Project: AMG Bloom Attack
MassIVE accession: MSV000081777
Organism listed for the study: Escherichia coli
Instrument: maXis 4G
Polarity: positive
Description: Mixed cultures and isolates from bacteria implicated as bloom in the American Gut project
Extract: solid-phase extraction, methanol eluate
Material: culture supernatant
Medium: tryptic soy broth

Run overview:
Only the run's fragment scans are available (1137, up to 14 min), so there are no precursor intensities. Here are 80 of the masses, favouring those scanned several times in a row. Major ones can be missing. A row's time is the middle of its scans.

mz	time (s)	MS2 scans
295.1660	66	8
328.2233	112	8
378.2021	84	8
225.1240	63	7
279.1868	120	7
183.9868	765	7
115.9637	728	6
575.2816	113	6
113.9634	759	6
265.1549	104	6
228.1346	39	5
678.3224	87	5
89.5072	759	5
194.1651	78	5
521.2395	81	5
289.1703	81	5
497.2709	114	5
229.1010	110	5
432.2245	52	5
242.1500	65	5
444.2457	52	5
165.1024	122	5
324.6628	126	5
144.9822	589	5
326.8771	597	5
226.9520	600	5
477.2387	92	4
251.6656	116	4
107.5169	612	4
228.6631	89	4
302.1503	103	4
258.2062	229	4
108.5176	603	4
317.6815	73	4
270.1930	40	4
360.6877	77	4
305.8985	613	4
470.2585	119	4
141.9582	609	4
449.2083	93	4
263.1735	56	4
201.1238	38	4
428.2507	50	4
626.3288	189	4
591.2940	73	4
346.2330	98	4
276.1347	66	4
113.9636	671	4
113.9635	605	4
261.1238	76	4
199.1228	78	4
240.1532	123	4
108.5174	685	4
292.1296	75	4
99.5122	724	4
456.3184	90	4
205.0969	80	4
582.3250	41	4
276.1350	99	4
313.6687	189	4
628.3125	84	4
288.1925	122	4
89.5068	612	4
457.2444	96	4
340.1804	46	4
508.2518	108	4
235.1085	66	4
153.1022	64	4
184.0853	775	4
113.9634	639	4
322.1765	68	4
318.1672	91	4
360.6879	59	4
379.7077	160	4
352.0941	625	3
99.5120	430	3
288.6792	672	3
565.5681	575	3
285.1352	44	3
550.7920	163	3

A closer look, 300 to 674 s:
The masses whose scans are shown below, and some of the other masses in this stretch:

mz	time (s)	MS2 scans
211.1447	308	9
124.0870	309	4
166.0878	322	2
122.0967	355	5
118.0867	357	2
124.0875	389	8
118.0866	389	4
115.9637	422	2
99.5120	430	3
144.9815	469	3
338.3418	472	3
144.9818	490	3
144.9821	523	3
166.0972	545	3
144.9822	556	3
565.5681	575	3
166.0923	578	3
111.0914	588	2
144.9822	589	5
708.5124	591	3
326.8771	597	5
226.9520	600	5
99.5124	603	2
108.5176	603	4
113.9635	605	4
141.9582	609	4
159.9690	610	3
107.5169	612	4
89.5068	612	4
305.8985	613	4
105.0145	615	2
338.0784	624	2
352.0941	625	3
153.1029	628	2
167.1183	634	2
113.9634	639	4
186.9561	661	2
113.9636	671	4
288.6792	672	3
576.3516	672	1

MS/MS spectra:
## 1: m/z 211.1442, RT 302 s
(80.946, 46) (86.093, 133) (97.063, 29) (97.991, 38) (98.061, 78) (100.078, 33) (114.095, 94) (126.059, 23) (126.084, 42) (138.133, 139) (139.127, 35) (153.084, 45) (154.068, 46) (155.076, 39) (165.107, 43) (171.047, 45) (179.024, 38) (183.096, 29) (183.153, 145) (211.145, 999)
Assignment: Ion formula C11H19N2O2+; adduct and structure open. This scan alone may not settle the call.

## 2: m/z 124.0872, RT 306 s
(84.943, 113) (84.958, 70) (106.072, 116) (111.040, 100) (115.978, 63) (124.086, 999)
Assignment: Ion formula probably C6H10N3+. This scan alone may not settle the call.

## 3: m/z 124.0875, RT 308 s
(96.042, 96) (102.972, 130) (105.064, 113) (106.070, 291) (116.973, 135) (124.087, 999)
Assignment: Ion formula C6H10N3+; adduct and structure open. This scan alone may not settle the call.

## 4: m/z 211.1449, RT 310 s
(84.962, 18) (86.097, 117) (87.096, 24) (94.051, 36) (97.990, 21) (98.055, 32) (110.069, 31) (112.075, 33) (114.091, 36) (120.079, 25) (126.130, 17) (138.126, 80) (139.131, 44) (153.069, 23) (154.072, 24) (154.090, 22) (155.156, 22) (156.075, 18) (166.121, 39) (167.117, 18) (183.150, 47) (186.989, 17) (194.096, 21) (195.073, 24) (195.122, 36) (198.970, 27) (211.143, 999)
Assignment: Tentatively Cyclo(proline-leucine), CC(C)CC1NC(=O)C2CCCN2C1=O or a related isomer (C11H18N2O2, [M+H]+). Class: Carboxylic acids and derivatives.
Peaks:
- 211.143 = C11H19N2O2+ precursor
- 183.150 = C10H19N2O+ (CO lost)
- 167.117 = C9H15N2O+ (C2H4O lost)
- 166.121 = C10H16NO+ (CH3NO lost)
- 138.126 = C9H16N+ (C2H3NO2 lost)
- 120.079 = C8H10N+ (C3H9NO2 lost)
- 114.091 = C6H12NO+ (C5H7NO lost)
- 112.075 = C6H10NO+ (C5H9NO lost)
- 86.097 = C5H12N+

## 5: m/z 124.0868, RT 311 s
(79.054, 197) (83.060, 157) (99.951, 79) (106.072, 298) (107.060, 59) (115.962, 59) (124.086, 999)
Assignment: Ion formula probably C6H10N3+.

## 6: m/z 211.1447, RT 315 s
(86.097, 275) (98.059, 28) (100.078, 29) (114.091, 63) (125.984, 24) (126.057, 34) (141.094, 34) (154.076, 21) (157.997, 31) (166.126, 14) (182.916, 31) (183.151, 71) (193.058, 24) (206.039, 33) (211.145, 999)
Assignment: Likely formula C11H18N2O2 ([M+H]+, ion C11H19N2O2+).
Peaks:
- 211.145 = C11H19N2O2+ precursor
- 114.091 = C6H12NO+ (C5H7NO lost)
- 98.059 = C5H8NO+
- 86.097 = C5H12N+
Ranked candidates for C11H18N2O2 [M+H]+:
- Cyclo(proline-leucine), CC(C)CC1NC(=O)C2CCCN2C1=O 0.17
- CCCCC1NC(=O)C2CCCN2C1=O 0.16
- not listed 0.67

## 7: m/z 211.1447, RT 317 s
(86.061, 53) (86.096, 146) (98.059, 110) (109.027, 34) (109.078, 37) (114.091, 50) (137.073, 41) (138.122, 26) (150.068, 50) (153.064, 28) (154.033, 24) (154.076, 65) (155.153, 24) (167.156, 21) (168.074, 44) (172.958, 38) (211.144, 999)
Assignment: Likely formula C11H18N2O2 ([M+H]+, ion C11H19N2O2+). Class: Carboxylic acids and derivatives. This scan alone may not settle the call.
Peaks:
- 211.144 = C11H19N2O2+ precursor
- 167.156 = C10H19N2+ (CO2 lost)
- 155.153 = C9H19N2+ (C2O2 lost)
- 114.091 = C6H12NO+ (C5H7NO lost)
- 109.027 = C6H5O2+
- 98.059 = C5H8NO+
- 86.096 = C5H12N+
- 86.061 = C4H8NO+
Ranked candidates for C11H18N2O2 [M+H]+:
- Cyclo(proline-leucine), CC(C)CC1NC(=O)C2CCCN2C1=O 0.18
- CCCCC1NC(=O)C2CCCN2C1=O 0.05
- not listed 0.77

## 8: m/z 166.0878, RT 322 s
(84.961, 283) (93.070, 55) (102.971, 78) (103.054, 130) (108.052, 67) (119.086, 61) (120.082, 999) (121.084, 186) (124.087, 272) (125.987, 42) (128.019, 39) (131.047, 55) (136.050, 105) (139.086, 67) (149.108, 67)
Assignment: Ion formula C9H12NO2+; adduct and structure open. This scan alone may not settle the call.
Peaks:
- 120.082 = C8H10N+ (CH2O2 lost)
- 103.054 = C8H7+ (CH5NO2 lost)
- 93.070 = C7H9+ (C2H3NO2 lost)
Ranked candidates:
- Cinnamic acid, O=C(O)C=Cc1ccccc1 as [M+NH4]+ 0.24
- Phenylalanine, NC(Cc1ccccc1)C(=O)O as [M+H]+ 0.08
- not listed 0.68

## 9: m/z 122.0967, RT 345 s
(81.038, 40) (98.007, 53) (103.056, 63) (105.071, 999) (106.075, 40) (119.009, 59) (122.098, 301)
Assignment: Ion formula C8H12N+; adduct and structure open. This scan alone may not settle the call.
Peaks:
- 122.098 = C8H12N+ precursor
- 105.071 = C8H9+ (NH3 lost)

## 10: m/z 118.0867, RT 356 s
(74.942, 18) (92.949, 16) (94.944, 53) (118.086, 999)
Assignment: Ion formula probably C5H12NO2+.

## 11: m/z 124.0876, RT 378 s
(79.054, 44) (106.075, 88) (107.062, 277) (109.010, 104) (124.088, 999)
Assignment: Ion formula C6H10N3+; adduct and structure open. This scan alone may not settle the call.

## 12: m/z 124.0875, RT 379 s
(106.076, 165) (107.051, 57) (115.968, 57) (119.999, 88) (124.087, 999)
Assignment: Ion formula C6H10N3+; adduct and structure open. This scan alone may not settle the call.

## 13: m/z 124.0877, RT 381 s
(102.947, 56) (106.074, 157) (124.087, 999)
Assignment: Ion formula C6H10N3+; adduct and structure open. This scan alone may not settle the call.

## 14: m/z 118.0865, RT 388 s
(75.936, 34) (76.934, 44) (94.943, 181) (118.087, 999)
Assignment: Ion formula C5H12NO2+; adduct and structure open. This scan alone may not settle the call.

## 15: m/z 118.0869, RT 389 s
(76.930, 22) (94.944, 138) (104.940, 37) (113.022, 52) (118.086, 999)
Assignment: Ion formula probably C5H12NO2+.

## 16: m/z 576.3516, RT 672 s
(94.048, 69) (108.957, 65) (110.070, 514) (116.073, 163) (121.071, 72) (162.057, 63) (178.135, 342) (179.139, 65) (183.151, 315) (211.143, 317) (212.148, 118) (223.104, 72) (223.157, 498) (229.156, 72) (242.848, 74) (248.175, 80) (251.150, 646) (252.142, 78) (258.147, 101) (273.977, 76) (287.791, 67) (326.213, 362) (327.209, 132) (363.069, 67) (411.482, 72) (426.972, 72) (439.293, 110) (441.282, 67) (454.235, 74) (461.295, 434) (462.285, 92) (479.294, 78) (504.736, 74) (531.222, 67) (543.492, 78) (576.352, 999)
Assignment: Likely formula C28H45N7O6 ([M+H]+, ion C28H46N7O6+). Class: Polypeptides.
Peaks:
- 576.352 = C28H46N7O6+ precursor
- 479.294 = C23H39N6O5+ (C5H7NO lost)
- 248.175 = C14H22N3O+
- 229.156 = C11H21N2O3+
- 223.104 = C6H15N4O5+
- 211.143 = C11H19N2O2+
- 110.070 = C5H8N3+
- 94.048 = C2H8NO3+
Ranked candidates for C28H45N7O6 [M+H]+:
- CC(C)CC(NC(=O)C1CCCN1C(=O)C(CC(C)C)NC(=O)C(N)Cc1cnc[nH]1)C(=O)N1CCCC1C(=O)O 0.13
- CCC(C)C(NC(=O)C1CCCN1C(=O)C(NC(=O)C(N)Cc1cnc[nH]1)C(C)CC)C(=O)N1CCCC1C(=O)O (in silico) 0.04
- CCC(C)C(NC(=O)C(N)Cc1cnc[nH]1)C(=O)N1CCCC1C(=O)NC(CC(C)C)C(=O)N1CCCC1C(=O)O (in silico) 0.03
- not listed 0.80

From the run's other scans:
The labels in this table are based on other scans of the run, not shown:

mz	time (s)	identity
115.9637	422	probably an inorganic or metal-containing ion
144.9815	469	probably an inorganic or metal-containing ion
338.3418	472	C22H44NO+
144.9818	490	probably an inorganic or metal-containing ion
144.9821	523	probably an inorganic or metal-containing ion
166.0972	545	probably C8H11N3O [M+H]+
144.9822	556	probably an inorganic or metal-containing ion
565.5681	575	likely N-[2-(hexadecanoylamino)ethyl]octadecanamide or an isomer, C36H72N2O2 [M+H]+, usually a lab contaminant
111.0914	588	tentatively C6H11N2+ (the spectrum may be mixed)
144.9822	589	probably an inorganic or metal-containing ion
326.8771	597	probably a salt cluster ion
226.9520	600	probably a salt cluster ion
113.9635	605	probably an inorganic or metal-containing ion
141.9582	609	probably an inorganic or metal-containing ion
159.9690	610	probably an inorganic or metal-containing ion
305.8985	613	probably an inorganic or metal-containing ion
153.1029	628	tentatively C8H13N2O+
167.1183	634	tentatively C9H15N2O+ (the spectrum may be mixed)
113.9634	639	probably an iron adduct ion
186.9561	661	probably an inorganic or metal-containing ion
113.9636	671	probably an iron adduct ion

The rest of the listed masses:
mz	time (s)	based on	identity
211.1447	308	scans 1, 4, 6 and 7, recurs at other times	tentatively Cyclo(proline-leucine) or an isomer, C11H18N2O2 [M+H]+ (perhaps background, or a peak's tail)
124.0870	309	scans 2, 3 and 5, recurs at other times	tentatively C6H10N3+ (perhaps background, or a peak's tail)
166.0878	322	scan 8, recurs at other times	probably C9H12NO2+ (perhaps background, or a peak's tail)
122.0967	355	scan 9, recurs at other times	probably C8H12N+ (perhaps background, or a peak's tail)
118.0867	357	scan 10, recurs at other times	tentatively C5H12NO2+ (perhaps background, or a peak's tail)
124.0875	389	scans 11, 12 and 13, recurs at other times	probably C6H10N3+ (perhaps background, or a peak's tail)
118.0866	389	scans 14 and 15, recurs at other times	probably C5H12NO2+ (perhaps background, or a peak's tail)
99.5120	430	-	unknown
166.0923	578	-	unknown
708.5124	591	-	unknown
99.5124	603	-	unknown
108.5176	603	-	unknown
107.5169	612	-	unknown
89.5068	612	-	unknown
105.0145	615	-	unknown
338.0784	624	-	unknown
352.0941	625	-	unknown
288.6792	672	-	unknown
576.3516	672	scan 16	probably C28H45N7O6 [M+H]+